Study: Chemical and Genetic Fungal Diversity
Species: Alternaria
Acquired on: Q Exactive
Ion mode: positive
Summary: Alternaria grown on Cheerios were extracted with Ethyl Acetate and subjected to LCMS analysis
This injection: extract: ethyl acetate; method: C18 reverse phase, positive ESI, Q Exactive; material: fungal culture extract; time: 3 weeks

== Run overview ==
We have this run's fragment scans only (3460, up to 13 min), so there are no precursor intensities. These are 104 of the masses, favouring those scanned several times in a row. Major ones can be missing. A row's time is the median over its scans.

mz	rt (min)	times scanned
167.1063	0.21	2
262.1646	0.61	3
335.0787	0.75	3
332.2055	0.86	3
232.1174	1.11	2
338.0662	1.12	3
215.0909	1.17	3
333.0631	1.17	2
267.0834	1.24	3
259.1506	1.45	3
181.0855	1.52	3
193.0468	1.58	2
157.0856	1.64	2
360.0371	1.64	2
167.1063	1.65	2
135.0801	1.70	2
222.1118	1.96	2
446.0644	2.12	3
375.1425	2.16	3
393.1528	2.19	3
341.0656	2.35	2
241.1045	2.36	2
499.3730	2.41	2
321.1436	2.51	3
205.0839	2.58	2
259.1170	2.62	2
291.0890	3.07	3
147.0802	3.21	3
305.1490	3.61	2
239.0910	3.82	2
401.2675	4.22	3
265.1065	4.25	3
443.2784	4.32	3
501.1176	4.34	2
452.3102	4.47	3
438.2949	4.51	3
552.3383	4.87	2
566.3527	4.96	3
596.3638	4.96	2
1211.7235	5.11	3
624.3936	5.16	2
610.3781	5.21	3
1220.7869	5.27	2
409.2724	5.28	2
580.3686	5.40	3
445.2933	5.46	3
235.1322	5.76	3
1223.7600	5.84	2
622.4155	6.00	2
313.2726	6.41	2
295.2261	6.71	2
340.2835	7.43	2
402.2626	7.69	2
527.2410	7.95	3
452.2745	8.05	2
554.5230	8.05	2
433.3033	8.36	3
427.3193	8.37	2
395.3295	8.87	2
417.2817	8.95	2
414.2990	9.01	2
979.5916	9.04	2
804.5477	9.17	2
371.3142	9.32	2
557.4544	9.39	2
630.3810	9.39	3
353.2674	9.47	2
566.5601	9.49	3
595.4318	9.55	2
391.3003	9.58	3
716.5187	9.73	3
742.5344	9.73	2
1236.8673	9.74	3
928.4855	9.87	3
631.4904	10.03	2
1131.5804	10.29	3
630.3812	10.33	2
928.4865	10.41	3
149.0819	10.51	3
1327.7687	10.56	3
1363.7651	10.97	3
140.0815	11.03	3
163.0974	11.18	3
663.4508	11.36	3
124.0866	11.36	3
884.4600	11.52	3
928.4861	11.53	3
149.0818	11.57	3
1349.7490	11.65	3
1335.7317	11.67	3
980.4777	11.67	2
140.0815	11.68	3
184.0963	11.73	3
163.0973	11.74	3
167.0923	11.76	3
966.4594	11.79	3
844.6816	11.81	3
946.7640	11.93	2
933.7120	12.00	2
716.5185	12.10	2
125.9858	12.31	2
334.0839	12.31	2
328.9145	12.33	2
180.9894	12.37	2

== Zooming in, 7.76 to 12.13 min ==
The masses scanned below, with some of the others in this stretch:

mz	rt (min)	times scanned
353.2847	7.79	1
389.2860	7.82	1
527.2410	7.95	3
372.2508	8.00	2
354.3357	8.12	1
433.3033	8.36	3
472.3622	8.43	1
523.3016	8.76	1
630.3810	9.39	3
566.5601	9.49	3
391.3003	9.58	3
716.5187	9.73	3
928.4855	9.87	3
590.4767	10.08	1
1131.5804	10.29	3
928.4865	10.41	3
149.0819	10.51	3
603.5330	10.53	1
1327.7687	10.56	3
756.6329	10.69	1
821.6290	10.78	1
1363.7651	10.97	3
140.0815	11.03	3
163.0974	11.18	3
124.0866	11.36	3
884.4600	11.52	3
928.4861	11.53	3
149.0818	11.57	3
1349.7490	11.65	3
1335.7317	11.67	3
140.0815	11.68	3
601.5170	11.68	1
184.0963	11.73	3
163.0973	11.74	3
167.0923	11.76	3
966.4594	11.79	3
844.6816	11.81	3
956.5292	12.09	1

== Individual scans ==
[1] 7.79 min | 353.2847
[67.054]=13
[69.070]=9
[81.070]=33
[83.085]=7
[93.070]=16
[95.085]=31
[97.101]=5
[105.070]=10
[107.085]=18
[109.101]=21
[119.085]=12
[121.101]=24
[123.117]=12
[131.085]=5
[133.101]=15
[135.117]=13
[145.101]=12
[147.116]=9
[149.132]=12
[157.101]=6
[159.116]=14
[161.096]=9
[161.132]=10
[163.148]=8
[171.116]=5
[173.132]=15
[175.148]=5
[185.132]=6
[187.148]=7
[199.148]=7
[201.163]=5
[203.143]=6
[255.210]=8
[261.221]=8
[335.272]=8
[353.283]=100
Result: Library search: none. No confident formula. Fragments with one fitting formula: 173.132 C13H17+, 171.116 C13H15+, 163.148 C12H19+, 161.132 C12H17+, 159.116 C12H15+, 157.101 C12H13+, 149.132 C11H17+, 147.116 C11H15+, 145.101 C11H13+, 135.117 C10H15+, 133.101 C10H13+, 131.085 C10H11+, 123.117 C9H15+, 121.101 C9H13+, 119.085 C9H11+, 109.101 C8H13+, 107.085 C8H11+, 105.070 C8H9+, 97.101 C7H13+, 95.085 C7H11+, 93.070 C7H9+, 83.085 C6H11+, 81.070 C6H9+, 69.070 C5H9+, 67.054 C5H7+.

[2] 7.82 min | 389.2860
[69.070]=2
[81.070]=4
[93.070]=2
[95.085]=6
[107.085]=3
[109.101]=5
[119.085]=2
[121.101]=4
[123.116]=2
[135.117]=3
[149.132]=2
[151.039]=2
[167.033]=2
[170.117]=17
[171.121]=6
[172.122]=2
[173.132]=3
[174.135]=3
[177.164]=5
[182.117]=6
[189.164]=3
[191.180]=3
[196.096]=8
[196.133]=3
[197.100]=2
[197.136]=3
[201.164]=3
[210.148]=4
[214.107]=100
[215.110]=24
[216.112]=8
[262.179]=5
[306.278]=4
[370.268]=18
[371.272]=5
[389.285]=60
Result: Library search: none. No confident formula. Fragments with one fitting formula: 170.117 C9H16NO2+, 95.085 C7H11+.

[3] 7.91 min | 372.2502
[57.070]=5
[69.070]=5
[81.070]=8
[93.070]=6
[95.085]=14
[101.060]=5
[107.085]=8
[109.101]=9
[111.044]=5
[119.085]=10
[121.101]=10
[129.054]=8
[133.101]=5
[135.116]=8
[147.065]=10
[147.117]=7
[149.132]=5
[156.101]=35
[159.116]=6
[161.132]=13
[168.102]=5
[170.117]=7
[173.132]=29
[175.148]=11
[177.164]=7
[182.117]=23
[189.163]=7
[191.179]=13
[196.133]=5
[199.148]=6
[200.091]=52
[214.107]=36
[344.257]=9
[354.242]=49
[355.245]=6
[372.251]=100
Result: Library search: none. No confident formula. Fragments with one fitting formula: 173.132 C13H17+, 170.117 C9H16NO2+, 168.102 C9H14NO2+, 161.132 C12H17+, 159.116 C12H15+, 156.101 C8H14NO2+, 149.132 C11H17+, 147.117 C11H15+, 147.065 C6H11O4+, 135.116 C10H15+, 133.101 C10H13+, 129.054 C6H9O3+, 121.101 C9H13+, 119.085 C9H11+, 111.044 C6H7O2+, 109.101 C8H13+, 107.085 C8H11+, 101.060 C5H9O2+, 95.085 C7H11+, 93.070 C7H9+, 81.070 C6H9+, 69.070 C5H9+, 57.070 C4H9+.

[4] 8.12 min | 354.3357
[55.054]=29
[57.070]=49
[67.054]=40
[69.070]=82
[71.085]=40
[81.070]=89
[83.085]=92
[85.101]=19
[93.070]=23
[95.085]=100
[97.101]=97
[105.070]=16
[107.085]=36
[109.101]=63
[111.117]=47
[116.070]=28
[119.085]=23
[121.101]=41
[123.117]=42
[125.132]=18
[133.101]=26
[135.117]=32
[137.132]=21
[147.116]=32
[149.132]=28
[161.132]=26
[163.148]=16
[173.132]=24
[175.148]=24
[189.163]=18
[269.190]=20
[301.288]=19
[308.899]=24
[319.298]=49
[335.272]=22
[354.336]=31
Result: Ion formula C22H44NO2+; adduct and structure open.
Fragment ions: 55.054 C4H7+; 57.070 C4H9+; 67.054 C5H7+; 69.070 C5H9+; 71.085 C5H11+; 81.070 C6H9+; 83.085 C6H11+; 85.101 C6H13+; 93.070 C7H9+; 95.085 C7H11+; 97.101 C7H13+; 105.070 C8H9+; 107.085 C8H11+; 109.101 C8H13+; 111.117 C8H15+; 116.070 C5H10NO2+; 119.085 C9H11+; 121.101 C9H13+; 123.117 C9H15+; 125.132 C9H17+; 133.101 C10H13+; 135.117 C10H15+; 137.132 C10H17+; 147.116 C11H15+; 149.132 C11H17+; 161.132 C12H17+; 163.148 C12H19+; 173.132 C13H17+; 175.148 C13H19+; 189.163 C14H21+; 301.288 C22H37+; 319.298 C22H39O+; 354.336 C22H44NO2+ (precursor)

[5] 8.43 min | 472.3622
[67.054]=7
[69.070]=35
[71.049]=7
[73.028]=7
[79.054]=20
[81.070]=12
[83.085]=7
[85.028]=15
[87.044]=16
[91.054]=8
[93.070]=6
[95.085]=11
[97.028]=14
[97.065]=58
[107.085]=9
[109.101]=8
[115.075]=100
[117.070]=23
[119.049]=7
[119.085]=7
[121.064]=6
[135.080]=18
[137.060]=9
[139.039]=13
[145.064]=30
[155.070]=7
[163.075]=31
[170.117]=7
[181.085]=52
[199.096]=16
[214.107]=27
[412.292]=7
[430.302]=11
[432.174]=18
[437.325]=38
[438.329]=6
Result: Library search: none. Candidate ion formulas, none certain: C26H50NO6+, score 0.83. Under C26H50NO6+: peaks explained: 437.325 C26H45O5+, 214.107 C10H16NO4+, 199.096 C10H15O4+, 181.085 C10H13O3+, 170.117 C9H16NO2+, 163.075 C10H11O2+, 155.070 C8H11O3+, 145.064 C10H9O+, 139.039 C7H7O3+, 137.060 C8H9O2+, 135.080 C9H11O+, 121.064 C8H9O+, 119.085 C9H11+, 119.049 C8H7O+, 117.070 C9H9+, 115.075 C6H11O2+, 109.101 C8H13+, 107.085 C8H11+, 97.065 C6H9O+, 97.028 C5H5O2+, 95.085 C7H11+, 93.070 C7H9+, 91.054 C7H7+, 87.044 C4H7O2+, 85.028 C4H5O2+, 83.085 C6H11+, 81.070 C6H9+, 79.054 C6H7+, 73.028 C3H5O2+, 71.049 C4H7O+, 69.070 C5H9+, 67.054 C5H7+. Losses from the precursor: H2O + NH3 to 437.325.

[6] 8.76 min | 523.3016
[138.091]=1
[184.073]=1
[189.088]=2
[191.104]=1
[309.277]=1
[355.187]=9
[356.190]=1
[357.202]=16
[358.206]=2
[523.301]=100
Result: Likely formula C30H44O6 ([M+Na]+, ion C30H44NaO6+).
Fragment ions: 189.088 C10H14NaO2+; 355.187 C20H28NaO4+; 357.202 C20H30NaO4+; 523.301 C30H44NaO6+ (precursor)

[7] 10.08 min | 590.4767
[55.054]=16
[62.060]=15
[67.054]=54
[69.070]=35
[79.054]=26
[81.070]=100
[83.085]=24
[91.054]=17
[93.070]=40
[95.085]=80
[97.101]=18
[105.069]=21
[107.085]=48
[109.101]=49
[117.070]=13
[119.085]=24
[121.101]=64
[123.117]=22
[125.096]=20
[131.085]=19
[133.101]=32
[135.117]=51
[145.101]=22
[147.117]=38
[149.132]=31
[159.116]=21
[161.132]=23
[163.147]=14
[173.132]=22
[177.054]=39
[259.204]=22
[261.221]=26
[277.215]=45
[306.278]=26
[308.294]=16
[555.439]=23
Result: Ion formula probably C36H64NO5+.
Fragment ions: 55.054 C4H7+; 67.054 C5H7+; 69.070 C5H9+; 79.054 C6H7+; 81.070 C6H9+; 83.085 C6H11+; 91.054 C7H7+; 93.070 C7H9+; 95.085 C7H11+; 97.101 C7H13+; 105.069 C8H9+; 107.085 C8H11+; 109.101 C8H13+; 117.070 C9H9+; 119.085 C9H11+; 121.101 C9H13+; 123.117 C9H15+; 125.096 C8H13O+; 131.085 C10H11+; 133.101 C10H13+; 135.117 C10H15+; 145.101 C11H13+; 147.117 C11H15+; 149.132 C11H17+; 159.116 C12H15+; 161.132 C12H17+; 163.147 C12H19+; 173.132 C13H17+; 177.054 C10H9O3+; 259.204 C18H27O+; 261.221 C18H29O+; 277.215 C18H29O2+; 306.278 C20H36NO+; 308.294 C20H38NO+; 555.439 C36H59O4+

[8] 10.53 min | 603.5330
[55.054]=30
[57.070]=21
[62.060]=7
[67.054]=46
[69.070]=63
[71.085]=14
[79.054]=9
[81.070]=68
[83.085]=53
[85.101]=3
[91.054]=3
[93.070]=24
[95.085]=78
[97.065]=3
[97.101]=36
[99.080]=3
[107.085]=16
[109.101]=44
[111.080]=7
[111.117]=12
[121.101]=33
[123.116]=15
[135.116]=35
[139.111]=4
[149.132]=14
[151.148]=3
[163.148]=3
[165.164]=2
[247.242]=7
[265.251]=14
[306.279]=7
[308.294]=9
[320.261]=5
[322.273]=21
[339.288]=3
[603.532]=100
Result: Ion formula C39H71O4+; adduct and structure open.
Fragment ions: 55.054 C4H7+; 57.070 C4H9+; 67.054 C5H7+; 69.070 C5H9+; 71.085 C5H11+; 79.054 C6H7+; 81.070 C6H9+; 83.085 C6H11+; 85.101 C6H13+; 93.070 C7H9+; 95.085 C7H11+; 97.101 C7H13+; 107.085 C8H11+; 109.101 C8H13+; 111.080 C7H11O+; 111.117 C8H15+; 121.101 C9H13+; 123.116 C9H15+; 135.116 C10H15+; 139.111 C9H15O+; 149.132 C11H17+; 151.148 C11H19+; 247.242 C18H31+; 265.251 C18H33O+; 603.532 C39H71O4+ (precursor)

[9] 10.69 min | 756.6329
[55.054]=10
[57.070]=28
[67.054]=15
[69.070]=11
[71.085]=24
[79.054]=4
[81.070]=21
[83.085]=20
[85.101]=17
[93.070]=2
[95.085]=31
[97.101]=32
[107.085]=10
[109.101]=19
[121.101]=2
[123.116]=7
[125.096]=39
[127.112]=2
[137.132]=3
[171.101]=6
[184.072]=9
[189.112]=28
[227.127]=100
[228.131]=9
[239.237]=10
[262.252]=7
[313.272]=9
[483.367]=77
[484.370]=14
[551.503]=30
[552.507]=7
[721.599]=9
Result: Likely formula C44H82O8 ([M+NH4]+, ion C44H86NO8+).
Candidates for C44H82O8 [M+NH4]+, with the chance of each: 0.05 CCCCCCCCCCCCCCCC(=O)OCC(COC(=O)CCCCCCCCCCCCCCC)OC(=O)CC(C)CCC(C)C(=O)O; 0.95 other
Fragment ions: 55.054 C4H7+; 57.070 C4H9+; 67.054 C5H7+; 69.070 C5H9+; 71.085 C5H11+; 79.054 C6H7+; 81.070 C6H9+; 83.085 C6H11+; 85.101 C6H13+; 95.085 C7H11+; 97.101 C7H13+; 107.085 C8H11+; 109.101 C8H13+; 123.116 C9H15+; 125.096 C8H13O+; 171.101 C9H15O3+; 189.112 C9H17O4+; 227.127 C12H19O4+; 239.237 C16H31O+; 262.252 C18H32N+; 313.272 C19H37O3+; 483.367 C28H51O6+; 551.503 C35H67O4+

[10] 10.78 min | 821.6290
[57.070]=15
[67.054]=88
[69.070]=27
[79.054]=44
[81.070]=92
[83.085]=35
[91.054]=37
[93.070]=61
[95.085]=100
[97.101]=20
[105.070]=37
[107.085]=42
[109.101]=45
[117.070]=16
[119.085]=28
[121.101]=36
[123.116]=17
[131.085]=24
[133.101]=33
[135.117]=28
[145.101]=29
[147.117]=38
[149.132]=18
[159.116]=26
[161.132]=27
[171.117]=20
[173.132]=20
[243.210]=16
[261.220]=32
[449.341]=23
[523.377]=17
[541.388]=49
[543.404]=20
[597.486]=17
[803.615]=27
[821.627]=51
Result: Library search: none. No confident formula. Fragments with one fitting formula: 173.132 C13H17+, 171.117 C13H15+, 161.132 C12H17+, 159.116 C12H15+, 149.132 C11H17+, 147.117 C11H15+, 145.101 C11H13+, 135.117 C10H15+, 133.101 C10H13+, 131.085 C10H11+, 123.116 C9H15+, 121.101 C9H13+, 119.085 C9H11+, 117.070 C9H9+, 109.101 C8H13+, 107.085 C8H11+, 105.070 C8H9+, 97.101 C7H13+, 95.085 C7H11+, 93.070 C7H9+, 91.054 C7H7+, 83.085 C6H11+, 81.070 C6H9+, 79.054 C6H7+, 69.070 C5H9+, 67.054 C5H7+, 57.070 C4H9+. Commonly read as 91.054 (benzyl or tropylium), though other structures fit.

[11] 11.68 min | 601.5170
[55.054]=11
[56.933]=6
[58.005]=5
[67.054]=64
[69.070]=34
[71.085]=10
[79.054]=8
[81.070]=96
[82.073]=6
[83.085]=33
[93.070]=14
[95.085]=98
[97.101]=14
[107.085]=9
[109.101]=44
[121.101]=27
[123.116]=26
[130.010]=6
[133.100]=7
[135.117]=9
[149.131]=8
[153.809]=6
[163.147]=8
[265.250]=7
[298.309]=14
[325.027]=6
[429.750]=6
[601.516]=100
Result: Likely formula C39H70O5 ([M+H-H2O]+, ion C39H69O4+). Class: Glycerolipids.
Fragment ions: 55.054 C4H7+; 67.054 C5H7+; 69.070 C5H9+; 71.085 C5H11+; 79.054 C6H7+; 81.070 C6H9+; 83.085 C6H11+; 93.070 C7H9+; 95.085 C7H11+; 97.101 C7H13+; 107.085 C8H11+; 109.101 C8H13+; 121.101 C9H13+; 123.116 C9H15+; 133.100 C10H13+; 135.117 C10H15+; 149.131 C11H17+; 163.147 C12H19+; 601.516 C39H69O4+ (precursor)

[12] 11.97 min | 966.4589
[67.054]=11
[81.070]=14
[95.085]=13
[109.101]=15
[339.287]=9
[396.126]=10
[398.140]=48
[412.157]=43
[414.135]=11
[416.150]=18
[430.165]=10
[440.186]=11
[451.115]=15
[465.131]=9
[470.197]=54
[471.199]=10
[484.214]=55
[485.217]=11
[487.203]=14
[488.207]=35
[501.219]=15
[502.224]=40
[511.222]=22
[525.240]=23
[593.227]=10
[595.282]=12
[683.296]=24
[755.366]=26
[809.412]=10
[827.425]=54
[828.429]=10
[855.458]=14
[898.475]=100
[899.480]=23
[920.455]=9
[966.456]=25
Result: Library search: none. No confident formula. Fragments with one fitting formula: 109.101 C8H13+, 95.085 C7H11+, 81.070 C6H9+, 67.054 C5H7+.

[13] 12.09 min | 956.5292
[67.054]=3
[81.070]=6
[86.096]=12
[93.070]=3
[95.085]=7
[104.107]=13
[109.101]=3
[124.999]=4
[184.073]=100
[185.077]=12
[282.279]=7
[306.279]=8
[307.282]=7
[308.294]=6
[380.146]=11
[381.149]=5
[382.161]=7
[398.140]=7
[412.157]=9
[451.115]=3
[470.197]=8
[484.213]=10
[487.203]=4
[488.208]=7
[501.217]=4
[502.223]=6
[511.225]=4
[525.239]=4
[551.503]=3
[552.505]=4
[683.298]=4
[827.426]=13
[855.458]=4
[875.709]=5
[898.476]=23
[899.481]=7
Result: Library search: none. No confident formula. Fragments with one fitting formula: 104.107 C5H14NO+, 95.085 C7H11+, 86.096 C5H12N+, 81.070 C6H9+.

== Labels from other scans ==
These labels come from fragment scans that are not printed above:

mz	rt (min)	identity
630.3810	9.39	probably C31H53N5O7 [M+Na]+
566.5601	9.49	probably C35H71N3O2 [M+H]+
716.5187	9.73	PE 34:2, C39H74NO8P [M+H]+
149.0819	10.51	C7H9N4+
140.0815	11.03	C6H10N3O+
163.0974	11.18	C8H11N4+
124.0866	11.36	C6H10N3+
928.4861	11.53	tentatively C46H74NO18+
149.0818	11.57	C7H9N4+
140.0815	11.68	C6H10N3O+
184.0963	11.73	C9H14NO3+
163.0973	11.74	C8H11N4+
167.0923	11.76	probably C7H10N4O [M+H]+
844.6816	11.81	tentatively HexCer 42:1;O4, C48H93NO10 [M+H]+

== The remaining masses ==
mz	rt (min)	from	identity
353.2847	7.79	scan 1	unknown
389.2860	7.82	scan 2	unknown
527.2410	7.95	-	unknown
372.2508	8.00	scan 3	unknown
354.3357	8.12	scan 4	C22H44NO2+
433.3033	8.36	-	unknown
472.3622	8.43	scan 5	unknown
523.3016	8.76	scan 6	probably C30H44O6 [M+Na]+
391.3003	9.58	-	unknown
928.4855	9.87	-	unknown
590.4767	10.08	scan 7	tentatively C36H64NO5+
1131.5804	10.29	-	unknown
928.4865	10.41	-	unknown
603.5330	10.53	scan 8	C39H71O4+
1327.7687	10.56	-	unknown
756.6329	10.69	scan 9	probably C44H82O8 [M+NH4]+
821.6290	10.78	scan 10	unknown
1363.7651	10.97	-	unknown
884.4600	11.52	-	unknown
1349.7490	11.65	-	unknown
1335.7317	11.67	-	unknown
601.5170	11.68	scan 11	probably C39H70O5 [M+H-H2O]+
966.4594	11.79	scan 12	unknown
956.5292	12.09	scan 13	unknown